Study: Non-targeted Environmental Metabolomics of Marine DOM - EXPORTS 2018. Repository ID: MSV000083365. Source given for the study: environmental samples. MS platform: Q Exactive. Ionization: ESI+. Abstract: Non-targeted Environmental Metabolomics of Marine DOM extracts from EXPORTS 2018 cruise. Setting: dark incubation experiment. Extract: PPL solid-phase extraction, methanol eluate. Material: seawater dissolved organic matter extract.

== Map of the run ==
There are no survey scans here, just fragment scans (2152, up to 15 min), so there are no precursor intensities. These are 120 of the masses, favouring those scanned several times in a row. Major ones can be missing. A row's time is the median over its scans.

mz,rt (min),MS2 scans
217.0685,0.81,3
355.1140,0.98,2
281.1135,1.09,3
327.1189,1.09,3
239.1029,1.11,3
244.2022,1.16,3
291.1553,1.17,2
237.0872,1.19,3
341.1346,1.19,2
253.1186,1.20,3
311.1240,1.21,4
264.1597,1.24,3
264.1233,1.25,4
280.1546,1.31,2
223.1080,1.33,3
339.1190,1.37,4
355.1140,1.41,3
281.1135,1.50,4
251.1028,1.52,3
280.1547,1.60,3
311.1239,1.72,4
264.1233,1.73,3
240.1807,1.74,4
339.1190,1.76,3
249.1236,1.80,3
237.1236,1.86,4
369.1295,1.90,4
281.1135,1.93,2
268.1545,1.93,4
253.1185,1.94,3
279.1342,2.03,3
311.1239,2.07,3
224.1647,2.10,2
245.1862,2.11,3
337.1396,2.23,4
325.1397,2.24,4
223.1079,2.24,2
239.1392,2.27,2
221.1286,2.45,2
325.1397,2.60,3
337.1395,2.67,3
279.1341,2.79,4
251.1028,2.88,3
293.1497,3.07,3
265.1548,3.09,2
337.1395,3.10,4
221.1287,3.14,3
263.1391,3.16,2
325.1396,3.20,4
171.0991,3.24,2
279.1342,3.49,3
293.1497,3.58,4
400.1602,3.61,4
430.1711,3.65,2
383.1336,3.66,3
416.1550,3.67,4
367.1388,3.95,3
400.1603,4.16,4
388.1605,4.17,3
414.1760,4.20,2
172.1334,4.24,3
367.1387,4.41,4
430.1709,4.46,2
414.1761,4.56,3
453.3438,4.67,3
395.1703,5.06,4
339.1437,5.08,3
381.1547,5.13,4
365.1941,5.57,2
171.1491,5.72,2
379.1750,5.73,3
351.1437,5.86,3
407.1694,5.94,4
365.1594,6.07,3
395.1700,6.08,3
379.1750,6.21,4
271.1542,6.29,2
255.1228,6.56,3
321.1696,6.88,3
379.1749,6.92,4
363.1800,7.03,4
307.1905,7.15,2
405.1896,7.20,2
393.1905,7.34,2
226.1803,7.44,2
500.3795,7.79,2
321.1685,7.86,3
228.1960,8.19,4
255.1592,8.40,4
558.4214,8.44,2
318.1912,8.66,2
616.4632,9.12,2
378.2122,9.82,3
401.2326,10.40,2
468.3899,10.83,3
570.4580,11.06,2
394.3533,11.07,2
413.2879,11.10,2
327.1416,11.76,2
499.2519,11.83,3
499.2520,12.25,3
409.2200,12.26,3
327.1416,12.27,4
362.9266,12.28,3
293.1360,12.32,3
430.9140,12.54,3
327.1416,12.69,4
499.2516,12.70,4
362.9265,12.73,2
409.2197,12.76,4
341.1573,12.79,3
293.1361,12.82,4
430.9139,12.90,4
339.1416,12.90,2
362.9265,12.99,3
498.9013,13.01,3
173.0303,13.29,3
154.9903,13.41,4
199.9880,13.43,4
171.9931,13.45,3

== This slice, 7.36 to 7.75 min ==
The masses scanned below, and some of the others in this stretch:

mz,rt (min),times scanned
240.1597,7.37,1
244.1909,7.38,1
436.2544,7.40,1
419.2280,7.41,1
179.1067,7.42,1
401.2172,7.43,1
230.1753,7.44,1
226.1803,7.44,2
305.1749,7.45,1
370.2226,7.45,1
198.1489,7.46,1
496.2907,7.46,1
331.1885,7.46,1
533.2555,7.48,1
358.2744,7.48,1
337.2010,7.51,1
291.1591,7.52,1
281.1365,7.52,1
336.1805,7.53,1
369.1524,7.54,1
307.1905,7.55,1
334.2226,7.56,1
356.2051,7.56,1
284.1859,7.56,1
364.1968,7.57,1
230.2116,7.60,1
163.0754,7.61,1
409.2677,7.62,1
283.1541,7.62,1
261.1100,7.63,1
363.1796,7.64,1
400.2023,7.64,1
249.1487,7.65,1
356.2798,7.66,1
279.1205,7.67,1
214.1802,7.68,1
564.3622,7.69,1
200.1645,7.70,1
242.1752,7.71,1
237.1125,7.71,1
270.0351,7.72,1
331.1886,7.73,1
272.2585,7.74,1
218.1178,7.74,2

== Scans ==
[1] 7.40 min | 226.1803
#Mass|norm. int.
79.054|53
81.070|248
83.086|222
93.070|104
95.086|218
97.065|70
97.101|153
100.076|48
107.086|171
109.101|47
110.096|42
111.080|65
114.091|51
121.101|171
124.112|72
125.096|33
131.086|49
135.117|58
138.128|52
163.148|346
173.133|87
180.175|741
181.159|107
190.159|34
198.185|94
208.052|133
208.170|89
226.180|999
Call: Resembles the [M+H-H2O]+ spectrum of Brassylic acid (O=C(O)CCCCCCCCCCCC(=O)O, m/z 227.1642); the precursor differs by +HN -O. That gives C13H24NO2+. Likely change: O replaced by NH (such as acid to amide). The link is tentative.
Peak formulas, by exact mass: 79.054: C6H7+; 81.070: C6H9+; 83.086: C6H11+; 93.070: C7H9+; 95.086: C7H11+; 97.065: C6H9O+; 97.101: C7H13+; 100.076: C5H10NO+; 107.086: C8H11+; 109.101: C8H13+; 110.096: C7H12N+; 111.080: C7H11O+; 114.091: C6H12NO+; 121.101: C9H13+; 124.112: C8H14N+; 125.096: C8H13O+; 131.086: C10H11+; 135.117: C10H15+ (C3H9NO2 lost); 138.128: C9H16N+ (C4H8O2 lost); 163.148: C12H19+ (CH5NO2 lost); 173.133: C13H17+ (2 H2O + NH3 lost); 180.175: C12H22N+ (CH2O2 lost); 181.159: C12H21O+ (CH3NO lost); 190.159: C13H20N+ (2 H2O lost); 208.170: C13H22NO+ (H2O lost); 226.180: C13H24NO2+ precursor

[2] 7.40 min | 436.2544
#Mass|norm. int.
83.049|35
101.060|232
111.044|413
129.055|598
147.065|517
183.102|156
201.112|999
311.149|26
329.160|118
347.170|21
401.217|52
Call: [M+NH4]+ of C20H34O9, probably (AA-BD)2 linear, O=C(O)CCCCC(=O)OCCCCOC(=O)CCCCC(=O)OCCCCO. Class: Hydroxy acids and derivatives.
Structure candidates for C20H34O9 [M+NH4]+, most likely first: (AA-BD)2 linear, O=C(O)CCCCC(=O)OCCCCOC(=O)CCCCC(=O)OCCCCO, p=82%; other, p=18%
Peak formulas, by exact mass: 101.060: C5H9O2+ (piece *CCCCC(=O)O); 111.044: C6H7O2+; 129.055: C6H9O3+; 147.065: C6H11O4+ (piece *OC(=O)CCCCC(=O)O); 183.102: C10H15O3+; 201.112: C10H17O4+; 401.217: C20H33O8+ (H2O + NH3 lost)

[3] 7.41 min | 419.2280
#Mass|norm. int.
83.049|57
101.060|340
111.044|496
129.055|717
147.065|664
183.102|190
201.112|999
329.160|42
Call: Elutes with scan 2, and together they fit one molecule, C20H34O9, as [M+NH4]+ there and [M+H]+ here. [M+H]+ of C20H34O9; best candidate, uncertain: (AA-BD)2 linear, O=C(O)CCCCC(=O)OCCCCOC(=O)CCCCC(=O)OCCCCO.
Structure candidates for C20H34O9 [M+H]+, most likely first: (AA-BD)2 linear, O=C(O)CCCCC(=O)OCCCCOC(=O)CCCCC(=O)OCCCCO, p=61%; other, p=39%
Peak formulas, by exact mass: 83.049: C5H7O+; 101.060: C5H9O2+; 111.044: C6H7O2+; 129.055: C6H9O3+; 147.065: C6H11O4+; 183.102: C10H15O3+; 201.112: C10H17O4+; 329.160: C16H25O7+ (C4H10O2 lost)

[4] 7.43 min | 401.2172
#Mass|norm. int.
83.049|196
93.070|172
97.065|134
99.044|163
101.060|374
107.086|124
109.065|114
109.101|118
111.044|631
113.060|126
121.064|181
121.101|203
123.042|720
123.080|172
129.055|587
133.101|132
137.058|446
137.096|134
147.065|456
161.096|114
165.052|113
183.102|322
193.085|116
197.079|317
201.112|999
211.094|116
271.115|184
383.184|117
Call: Comes out with scan 2, and the two masses fit one molecule, C20H34O9, as [M+NH4]+ there and [M+H-H2O]+ here. The ion is then C20H33O8+.
Peak formulas, by exact mass: 83.049: C5H7O+; 93.070: C7H9+; 97.065: C6H9O+; 99.044: C5H7O2+; 101.060: C5H9O2+; 107.086: C8H11+; 109.065: C7H9O+; 109.101: C8H13+; 111.044: C6H7O2+; 113.060: C6H9O2+; 121.101: C9H13+; 123.080: C8H11O+; 129.055: C6H9O3+; 133.101: C10H13+; 137.096: C9H13O+; 147.065: C6H11O4+; 161.096: C11H13O+; 183.102: C10H15O3+; 201.112: C10H17O4+

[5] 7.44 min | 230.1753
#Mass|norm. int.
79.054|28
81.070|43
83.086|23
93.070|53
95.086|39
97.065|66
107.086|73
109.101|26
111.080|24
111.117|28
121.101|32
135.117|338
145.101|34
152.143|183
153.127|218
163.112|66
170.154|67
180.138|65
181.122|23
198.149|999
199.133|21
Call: Likely formula C12H23NO3 ([M+H]+, ion C12H24NO3+). Class: Fatty Acyls.
Peak formulas, by exact mass: 81.070: C6H9+; 93.070: C7H9+; 97.065: C6H9O+; 107.086: C8H11+; 135.117: C10H15+; 152.143: C10H18N+ (C2H6O3 lost); 153.127: C10H17O+ (C2H7NO2 lost); 163.112: C11H15O+; 170.154: C10H20NO+ (C2H4O2 lost); 180.138: C11H18NO+; 198.149: C11H20NO2+ (CH4O lost)

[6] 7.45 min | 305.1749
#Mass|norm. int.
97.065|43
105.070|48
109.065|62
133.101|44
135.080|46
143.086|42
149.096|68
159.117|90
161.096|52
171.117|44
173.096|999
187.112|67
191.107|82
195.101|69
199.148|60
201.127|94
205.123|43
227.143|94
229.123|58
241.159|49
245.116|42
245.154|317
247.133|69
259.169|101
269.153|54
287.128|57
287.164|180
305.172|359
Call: Composition C18H25O4+; not identified further.
Peak formulas, by exact mass: 97.065: C6H9O+; 105.070: C8H9+; 109.065: C7H9O+; 133.101: C10H13+; 135.080: C9H11O+; 143.086: C11H11+; 149.096: C10H13O+; 159.117: C12H15+; 161.096: C11H13O+; 171.117: C13H15+; 173.096: C12H13O+; 187.112: C13H15O+; 191.107: C12H15O2+; 195.101: C11H15O3+; 199.148: C15H19+; 201.127: C14H17O+; 205.123: C13H17O2+; 227.143: C16H19O+ (C2H6O3 lost); 229.123: C15H17O2+ (C3H8O2 lost); 241.159: C17H21O+ (CH2O2 + H2O lost); 245.154: C16H21O2+ (C2H4O2 lost); 247.133: C15H19O3+ (C3H6O lost); 259.169: C17H23O2+ (CH2O2 lost); 269.153: C18H21O2+ (2 H2O lost); 287.164: C18H23O3+ (H2O lost); 305.172: C18H25O4+ precursor

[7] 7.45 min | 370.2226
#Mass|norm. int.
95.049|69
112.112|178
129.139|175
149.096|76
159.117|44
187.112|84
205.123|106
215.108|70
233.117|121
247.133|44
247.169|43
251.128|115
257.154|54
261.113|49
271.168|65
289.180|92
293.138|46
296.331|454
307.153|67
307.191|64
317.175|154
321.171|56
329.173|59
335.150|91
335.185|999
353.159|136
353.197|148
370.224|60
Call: Likely formula C19H28O6 ([M+NH4]+, ion C19H32NO6+).
Peak formulas, by exact mass: 95.049: C6H7O+; 149.096: C10H13O+; 159.117: C12H15+; 187.112: C13H15O+; 205.123: C13H17O2+; 247.169: C16H23O2+; 251.128: C14H19O4+; 257.154: C17H21O2+; 289.180: C18H25O3+; 293.138: C16H21O5+; 307.191: C18H27O4+ (CH5NO2 lost); 317.175: C19H25O4+ (2 H2O + NH3 lost); 321.171: C18H25O5+; 335.185: C19H27O5+ (H2O + NH3 lost); 353.197: C19H29O6+ (NH3 lost); 370.224: C19H32NO6+ precursor

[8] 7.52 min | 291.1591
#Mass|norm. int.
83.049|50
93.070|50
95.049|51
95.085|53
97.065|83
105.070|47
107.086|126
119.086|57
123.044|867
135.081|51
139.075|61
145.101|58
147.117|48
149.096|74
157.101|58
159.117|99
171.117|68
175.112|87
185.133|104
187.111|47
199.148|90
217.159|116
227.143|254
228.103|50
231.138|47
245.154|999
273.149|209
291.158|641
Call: Composition C17H23O4+; not identified further.
Peak formulas, by exact mass: 83.049: C5H7O+; 93.070: C7H9+; 95.049: C6H7O+; 95.085: C7H11+; 97.065: C6H9O+; 105.070: C8H9+; 107.086: C8H11+; 119.086: C9H11+; 123.044: C7H7O2+; 135.081: C9H11O+; 139.075: C8H11O2+; 145.101: C11H13+; 147.117: C11H15+; 149.096: C10H13O+; 157.101: C12H13+; 159.117: C12H15+; 171.117: C13H15+; 175.112: C12H15O+; 185.133: C14H17+; 187.111: C13H15O+; 199.148: C15H19+ (C2H4O4 lost); 217.159: C15H21O+ (C2H2O3 lost); 227.143: C16H19O+ (CH2O2 + H2O lost); 231.138: C15H19O2+ (C2H4O2 lost); 245.154: C16H21O2+ (CH2O2 lost); 273.149: C17H21O3+ (H2O lost); 291.158: C17H23O4+ precursor

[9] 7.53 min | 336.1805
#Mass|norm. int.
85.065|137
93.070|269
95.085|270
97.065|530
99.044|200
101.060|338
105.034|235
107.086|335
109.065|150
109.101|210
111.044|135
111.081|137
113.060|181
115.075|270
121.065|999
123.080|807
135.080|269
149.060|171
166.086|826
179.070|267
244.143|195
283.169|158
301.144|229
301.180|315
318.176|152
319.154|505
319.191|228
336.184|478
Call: Composition C18H26NO5+; not identified further.
Peak formulas, by exact mass: 85.065: C5H9O+; 93.070: C7H9+; 95.085: C7H11+; 97.065: C6H9O+; 99.044: C5H7O2+; 101.060: C5H9O2+; 105.034: C7H5O+; 107.086: C8H11+; 109.065: C7H9O+; 109.101: C8H13+; 111.044: C6H7O2+; 111.081: C7H11O+; 113.060: C6H9O2+; 115.075: C6H11O2+; 121.065: C8H9O+; 123.080: C8H11O+; 135.080: C9H11O+; 149.060: C9H9O2+; 166.086: C9H12NO2+; 179.070: C10H11O3+; 301.144: C18H21O4+ (H2O + NH3 lost); 319.154: C18H23O5+ (NH3 lost); 336.184: C18H26NO5+ precursor

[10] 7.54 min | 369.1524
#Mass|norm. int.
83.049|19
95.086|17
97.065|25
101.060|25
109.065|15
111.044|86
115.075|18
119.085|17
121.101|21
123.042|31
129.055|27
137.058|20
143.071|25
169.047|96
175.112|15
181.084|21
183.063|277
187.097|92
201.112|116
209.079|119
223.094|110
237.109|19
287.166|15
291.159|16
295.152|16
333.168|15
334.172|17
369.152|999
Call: Likely formula C16H26O8 ([M+Na]+, ion C16H26NaO8+).
Peak formulas, by exact mass: 83.049: C5H7O+; 95.086: C7H11+; 97.065: C6H9O+; 101.060: C5H9O2+; 109.065: C7H9O+; 111.044: C6H7O2+; 115.075: C6H11O2+; 119.085: C9H11+; 121.101: C9H13+; 123.042: C5H8NaO2+; 129.055: C6H9O3+; 137.058: C6H10NaO2+; 143.071: C7H11O3+; 169.047: C6H10NaO4+; 175.112: C12H15O+; 181.084: C8H14NaO3+; 183.063: C7H12NaO4+; 187.097: C9H15O4+; 201.112: C10H17O4+; 209.079: C9H14NaO4+; 223.094: C10H16NaO4+; 237.109: C11H18NaO4+; 295.152: C14H24NaO5+ (C2H2O3 lost); 369.152: C16H26NaO8+ precursor

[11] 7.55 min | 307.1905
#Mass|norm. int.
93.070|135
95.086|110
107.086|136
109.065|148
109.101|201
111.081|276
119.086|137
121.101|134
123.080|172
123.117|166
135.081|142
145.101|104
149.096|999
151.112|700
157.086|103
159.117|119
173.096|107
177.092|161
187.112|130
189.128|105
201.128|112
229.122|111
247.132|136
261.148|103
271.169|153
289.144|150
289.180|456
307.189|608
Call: Composition C18H27O4+; not identified further.
Peak formulas, by exact mass: 93.070: C7H9+; 95.086: C7H11+; 107.086: C8H11+; 109.065: C7H9O+; 109.101: C8H13+; 111.081: C7H11O+; 119.086: C9H11+; 121.101: C9H13+; 123.080: C8H11O+; 123.117: C9H15+; 135.081: C9H11O+; 145.101: C11H13+; 149.096: C10H13O+; 151.112: C10H15O+; 157.086: C8H13O3+; 159.117: C12H15+; 173.096: C12H13O+; 177.092: C11H13O2+; 187.112: C13H15O+; 189.128: C13H17O+; 201.128: C14H17O+; 229.122: C15H17O2+; 247.132: C15H19O3+ (C3H8O lost); 261.148: C16H21O3+ (C2H6O lost); 271.169: C18H23O2+ (2 H2O lost); 289.180: C18H25O3+ (H2O lost); 307.189: C18H27O4+ precursor

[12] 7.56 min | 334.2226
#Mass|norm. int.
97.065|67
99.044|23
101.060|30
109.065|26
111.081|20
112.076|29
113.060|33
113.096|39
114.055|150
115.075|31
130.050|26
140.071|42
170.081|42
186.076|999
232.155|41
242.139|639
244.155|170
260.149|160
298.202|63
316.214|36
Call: Best ion formula, uncertain: C16H32NO6+. This ion alone may not settle the call. Much of the strong signal is not assigned to this ion.

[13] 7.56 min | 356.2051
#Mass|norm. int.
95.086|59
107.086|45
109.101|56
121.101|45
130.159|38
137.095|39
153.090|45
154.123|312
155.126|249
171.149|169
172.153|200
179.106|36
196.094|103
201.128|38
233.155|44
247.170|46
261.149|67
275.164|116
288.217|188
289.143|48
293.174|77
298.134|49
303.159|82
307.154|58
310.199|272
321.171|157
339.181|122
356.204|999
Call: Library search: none. No confident formula. Mass differences fit CH2O2 to 310.199. Low-mass fragments fit 171.149 C9H19N2O+, 154.123 C9H16NO+, 130.159 C8H20N+, 121.101 C9H13+, 109.101 C8H13+, 107.086 C8H11+, 95.086 C7H11+.

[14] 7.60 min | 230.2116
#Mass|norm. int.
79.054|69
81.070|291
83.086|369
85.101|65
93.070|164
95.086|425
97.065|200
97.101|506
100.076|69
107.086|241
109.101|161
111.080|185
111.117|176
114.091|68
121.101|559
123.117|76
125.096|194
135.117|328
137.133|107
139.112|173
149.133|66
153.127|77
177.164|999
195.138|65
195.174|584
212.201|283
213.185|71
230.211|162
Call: Composition C13H28NO2+; not identified further. Class: Fatty Acyls.
Peak formulas, by exact mass: 79.054: C6H7+; 81.070: C6H9+; 83.086: C6H11+; 85.101: C6H13+; 93.070: C7H9+; 95.086: C7H11+; 97.065: C6H9O+; 97.101: C7H13+; 100.076: C5H10NO+; 107.086: C8H11+; 109.101: C8H13+; 111.080: C7H11O+; 111.117: C8H15+; 114.091: C6H12NO+; 121.101: C9H13+; 123.117: C9H15+; 125.096: C8H13O+; 135.117: C10H15+; 137.133: C10H17+; 149.133: C11H17+; 153.127: C10H17O+; 177.164: C13H21+ (2 H2O + NH3 lost); 195.174: C13H23O+ (H2O + NH3 lost); 212.201: C13H26NO+ (H2O lost); 213.185: C13H25O2+ (NH3 lost); 230.211: C13H28NO2+ precursor

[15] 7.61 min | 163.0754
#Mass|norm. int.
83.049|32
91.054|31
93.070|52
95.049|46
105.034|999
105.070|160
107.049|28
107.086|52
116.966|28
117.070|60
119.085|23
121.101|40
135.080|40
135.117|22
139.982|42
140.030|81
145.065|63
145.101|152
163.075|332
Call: Composition C10H11O2+; not identified further.
Peak formulas, by exact mass: 93.070: C7H9+ (C3H2O2 lost); 95.049: C6H7O+ (C4H4O lost); 105.034: C7H5O+ (C3H6O lost); 105.070: C8H9+ (C2H2O2 lost); 107.086: C8H11+ (C2O2 lost); 117.070: C9H9+ (CH2O2 lost); 135.080: C9H11O+ (CO lost); 145.065: C10H9O+ (H2O lost); 163.075: C10H11O2+ precursor

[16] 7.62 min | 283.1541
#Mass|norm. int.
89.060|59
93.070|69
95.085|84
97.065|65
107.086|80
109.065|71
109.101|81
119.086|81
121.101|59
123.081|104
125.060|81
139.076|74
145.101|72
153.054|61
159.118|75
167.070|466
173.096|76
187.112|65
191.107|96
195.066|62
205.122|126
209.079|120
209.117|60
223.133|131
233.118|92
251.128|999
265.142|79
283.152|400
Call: Likely formula C15H22O5 ([M+H]+, ion C15H23O5+).
Peak formulas, by exact mass: 89.060: C4H9O2+; 93.070: C7H9+; 95.085: C7H11+; 97.065: C6H9O+; 107.086: C8H11+; 109.065: C7H9O+; 109.101: C8H13+; 119.086: C9H11+; 121.101: C9H13+; 123.081: C8H11O+; 125.060: C7H9O2+; 139.076: C8H11O2+; 145.101: C11H13+; 153.054: C8H9O3+; 159.118: C12H15+; 167.070: C9H11O3+; 173.096: C12H13O+; 187.112: C13H15O+; 191.107: C12H15O2+ (C3H8O3 lost); 195.066: C10H11O4+ (C5H12O lost); 205.122: C13H17O2+ (C2H6O3 lost); 209.117: C12H17O3+ (C3H6O2 lost); 223.133: C13H19O3+ (C2H4O2 lost); 233.118: C14H17O3+; 251.128: C14H19O4+ (CH4O lost); 283.152: C15H23O5+ precursor

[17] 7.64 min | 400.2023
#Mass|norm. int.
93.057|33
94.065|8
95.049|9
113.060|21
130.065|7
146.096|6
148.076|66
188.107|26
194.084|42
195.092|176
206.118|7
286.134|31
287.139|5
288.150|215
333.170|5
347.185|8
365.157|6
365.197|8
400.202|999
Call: Formula only (level 4): C25H25N3O2, [M+H]+.
Peak formulas, by exact mass: 93.057: C6H7N+•; 95.049: C6H7O+; 113.060: C6H9O2+; 148.076: C9H10NO+; 188.107: C12H14NO+; 194.084: C13H10N2+•; 195.092: C13H11N2+; 286.134: C19H16N3+; 288.150: C19H18N3+; 400.202: C25H26N3O2+ precursor

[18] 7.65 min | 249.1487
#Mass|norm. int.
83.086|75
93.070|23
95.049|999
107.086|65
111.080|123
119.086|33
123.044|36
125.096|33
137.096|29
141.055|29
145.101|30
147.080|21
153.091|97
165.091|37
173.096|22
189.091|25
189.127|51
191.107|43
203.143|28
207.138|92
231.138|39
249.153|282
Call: Composition C15H21O3+; not identified further.
Peak formulas, by exact mass: 83.086: C6H11+; 95.049: C6H7O+; 107.086: C8H11+; 111.080: C7H11O+; 153.091: C9H13O2+ (C6H8O lost); 189.127: C13H17O+ (C2H4O2 lost); 191.107: C12H15O2+ (C3H6O lost); 207.138: C13H19O2+ (C2H2O lost)

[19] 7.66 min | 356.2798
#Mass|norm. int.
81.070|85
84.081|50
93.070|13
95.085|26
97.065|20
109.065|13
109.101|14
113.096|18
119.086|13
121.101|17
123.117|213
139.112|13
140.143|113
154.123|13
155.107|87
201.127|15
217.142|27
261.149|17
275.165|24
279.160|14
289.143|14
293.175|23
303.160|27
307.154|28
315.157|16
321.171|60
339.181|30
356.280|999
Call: Likely formula C20H37NO4 ([M+H]+, ion C20H38NO4+). Class: Fatty Acyls.
Peak formulas, by exact mass: 81.070: C6H9+; 84.081: C5H10N+; 93.070: C7H9+; 95.085: C7H11+; 97.065: C6H9O+; 109.065: C7H9O+; 109.101: C8H13+; 113.096: C7H13O+; 119.086: C9H11+; 121.101: C9H13+; 123.117: C9H15+; 139.112: C9H15O+; 140.143: C9H18N+; 154.123: C9H16NO+; 155.107: C9H15O2+; 356.280: C20H38NO4+ precursor

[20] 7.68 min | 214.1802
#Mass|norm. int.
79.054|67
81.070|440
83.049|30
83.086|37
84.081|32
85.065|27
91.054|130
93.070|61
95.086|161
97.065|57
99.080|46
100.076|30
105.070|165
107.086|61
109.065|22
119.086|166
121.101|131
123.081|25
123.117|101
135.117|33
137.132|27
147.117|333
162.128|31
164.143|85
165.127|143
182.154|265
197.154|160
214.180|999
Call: Composition C12H24NO2+; not identified further.
Peak formulas, by exact mass: 79.054: C6H7+; 81.070: C6H9+; 83.049: C5H7O+; 83.086: C6H11+; 84.081: C5H10N+; 85.065: C5H9O+; 91.054: C7H7+; 93.070: C7H9+; 95.086: C7H11+; 97.065: C6H9O+; 99.080: C6H11O+; 100.076: C5H10NO+; 105.070: C8H9+; 107.086: C8H11+; 109.065: C7H9O+; 119.086: C9H11+; 121.101: C9H13+; 123.117: C9H15+ (C3H9NO2 lost); 135.117: C10H15+; 137.132: C10H17+ (C2H7NO2 lost); 147.117: C11H15+; 162.128: C11H16N+; 164.143: C11H18N+; 165.127: C11H17O+; 182.154: C11H20NO+ (CH4O lost); 197.154: C12H21O2+ (NH3 lost); 214.180: C12H24NO2+ precursor

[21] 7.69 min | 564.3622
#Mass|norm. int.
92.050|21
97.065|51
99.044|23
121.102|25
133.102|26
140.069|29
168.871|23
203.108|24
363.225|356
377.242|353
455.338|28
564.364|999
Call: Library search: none. Formula candidates: C28H51N3NaO7+, score 0.17. Low-mass fragments fit 133.102 C10H13+, 121.102 C9H13+, 99.044 C5H7O2+, 97.065 C6H9O+, 92.050 C6H6N+.

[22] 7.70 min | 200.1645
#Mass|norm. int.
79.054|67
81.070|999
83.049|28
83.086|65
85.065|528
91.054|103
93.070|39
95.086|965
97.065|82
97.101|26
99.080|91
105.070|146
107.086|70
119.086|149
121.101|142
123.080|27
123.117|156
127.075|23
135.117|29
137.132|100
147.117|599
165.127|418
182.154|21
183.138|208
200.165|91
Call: Composition C11H22NO2+; not identified further.
Peak formulas, by exact mass: 79.054: C6H7+; 81.070: C6H9+; 83.086: C6H11+; 85.065: C5H9O+; 91.054: C7H7+; 95.086: C7H11+; 97.065: C6H9O+; 99.080: C6H11O+; 105.070: C8H9+; 107.086: C8H11+; 119.086: C9H11+; 121.101: C9H13+; 123.117: C9H15+ (C2H7NO2 lost); 137.132: C10H17+ (CH5NO2 lost); 147.117: C11H15+ (2 H2O + NH3 lost); 165.127: C11H17O+ (H2O + NH3 lost); 183.138: C11H19O2+ (NH3 lost); 200.165: C11H22NO2+ precursor

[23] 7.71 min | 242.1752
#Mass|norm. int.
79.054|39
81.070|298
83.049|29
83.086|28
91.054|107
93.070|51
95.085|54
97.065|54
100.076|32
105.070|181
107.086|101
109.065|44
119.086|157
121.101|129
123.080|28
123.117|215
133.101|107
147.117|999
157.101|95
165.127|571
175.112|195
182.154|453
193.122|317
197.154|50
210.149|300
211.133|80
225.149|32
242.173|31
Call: Composition C13H24NO3+; not identified further. Class: Fatty Acyls.
Peak formulas, by exact mass: 81.070: C6H9+; 91.054: C7H7+; 93.070: C7H9+; 95.085: C7H11+; 97.065: C6H9O+; 105.070: C8H9+; 107.086: C8H11+; 109.065: C7H9O+; 119.086: C9H11+; 121.101: C9H13+; 123.117: C9H15+; 133.101: C10H13+; 147.117: C11H15+; 157.101: C12H13+; 165.127: C11H17O+ (C2H7NO2 lost); 175.112: C12H15O+; 182.154: C11H20NO+ (C2H4O2 lost); 193.122: C12H17O2+; 197.154: C12H21O2+ (CH3NO lost); 210.149: C12H20NO2+ (CH4O lost); 211.133: C12H19O3+ (CH5N lost); 242.173: C13H24NO3+ precursor

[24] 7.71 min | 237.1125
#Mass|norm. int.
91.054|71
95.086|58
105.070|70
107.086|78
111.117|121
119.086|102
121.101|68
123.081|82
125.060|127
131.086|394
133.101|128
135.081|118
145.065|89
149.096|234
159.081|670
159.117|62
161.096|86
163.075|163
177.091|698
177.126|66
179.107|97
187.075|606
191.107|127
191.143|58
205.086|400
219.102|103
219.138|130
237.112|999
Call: Composition C13H17O4+; not identified further.
Peak formulas, by exact mass: 91.054: C7H7+; 95.086: C7H11+; 105.070: C8H9+; 107.086: C8H11+; 119.086: C9H11+; 121.101: C9H13+; 123.081: C8H11O+; 125.060: C7H9O2+; 131.086: C10H11+; 133.101: C10H13+; 135.081: C9H11O+; 145.065: C10H9O+ (C3H8O3 lost); 149.096: C10H13O+ (C3H4O3 lost); 159.081: C11H11O+ (C2H6O3 lost); 159.117: C12H15+ (CH2O4 lost); 161.096: C11H13O+ (C2H4O3 lost); 163.075: C10H11O2+ (C3H6O2 lost); 177.091: C11H13O2+ (C2H4O2 lost); 179.107: C11H15O2+ (C2H2O2 lost); 187.075: C12H11O2+; 191.107: C12H15O2+ (CH2O2 lost); 205.086: C12H13O3+ (CH4O lost); 219.102: C13H15O3+ (H2O lost); 237.112: C13H17O4+ precursor

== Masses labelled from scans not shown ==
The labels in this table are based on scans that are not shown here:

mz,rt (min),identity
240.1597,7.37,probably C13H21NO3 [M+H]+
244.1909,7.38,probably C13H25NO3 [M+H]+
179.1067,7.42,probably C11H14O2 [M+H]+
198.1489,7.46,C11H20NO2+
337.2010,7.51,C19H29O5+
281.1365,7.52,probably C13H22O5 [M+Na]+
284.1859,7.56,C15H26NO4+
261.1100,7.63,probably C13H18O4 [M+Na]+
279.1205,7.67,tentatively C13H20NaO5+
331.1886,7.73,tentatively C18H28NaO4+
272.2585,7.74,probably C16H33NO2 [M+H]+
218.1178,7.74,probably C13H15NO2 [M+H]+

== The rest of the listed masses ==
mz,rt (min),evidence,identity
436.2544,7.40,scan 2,"likely (AA-BD)2 linear, C20H34O9 [M+NH4]+, usually a lab contaminant"
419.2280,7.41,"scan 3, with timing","probably [M+H]+ of the molecule that gives 436.2544 (likely (AA-BD)2 linear), usually a lab contaminant"
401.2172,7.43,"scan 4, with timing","probably [M+H-H2O]+ of the molecule that gives 436.2544 (likely (AA-BD)2 linear), usually a lab contaminant"
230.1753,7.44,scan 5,probably C12H23NO3 [M+H]+
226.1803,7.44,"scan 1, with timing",probably [M+H-H2O]+ of the molecule that gives 244.1909 (C13H25NO3)
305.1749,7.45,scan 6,C18H25O4+
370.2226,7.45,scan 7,probably C19H28O6 [M+NH4]+
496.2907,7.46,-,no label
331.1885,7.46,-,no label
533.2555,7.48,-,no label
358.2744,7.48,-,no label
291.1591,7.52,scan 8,C17H23O4+
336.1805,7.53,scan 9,C18H26NO5+
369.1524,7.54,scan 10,probably C16H26O8 [M+Na]+
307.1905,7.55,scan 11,C18H27O4+
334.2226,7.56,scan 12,tentatively C16H32NO6+ (the spectrum may be mixed)
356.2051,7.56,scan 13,no label
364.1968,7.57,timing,probably [M+NH4]+ of the molecule that gives 369.1524 (C16H26O8)
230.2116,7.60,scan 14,C13H28NO2+
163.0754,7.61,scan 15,C10H11O2+
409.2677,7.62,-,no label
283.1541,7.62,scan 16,probably C15H22O5 [M+H]+
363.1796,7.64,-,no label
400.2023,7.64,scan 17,probably C25H25N3O2 [M+H]+
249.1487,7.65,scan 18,C15H21O3+
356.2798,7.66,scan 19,probably C20H37NO4 [M+H]+
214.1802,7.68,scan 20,C12H24NO2+
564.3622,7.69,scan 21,no label
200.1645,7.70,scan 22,C11H22NO2+
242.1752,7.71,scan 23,C13H24NO3+
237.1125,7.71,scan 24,C13H17O4+
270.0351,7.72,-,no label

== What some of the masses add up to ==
- At 7.38 min, 2 masses probably come from one molecule, C13H25NO3: 244.1909 [M+H]+ and 226.1803 [M+H-H2O]+.
- At 7.40 min, 3 masses probably come from one molecule, likely (AA-BD)2 linear (C20H34O9), usually a lab contaminant: 436.2544 [M+NH4]+, 419.2280 [M+H]+ and 401.2172 [M+H-H2O]+.
- At 7.54 min, 2 masses probably come from one molecule, C16H26O8: 369.1524 [M+Na]+ and 364.1968 [M+NH4]+.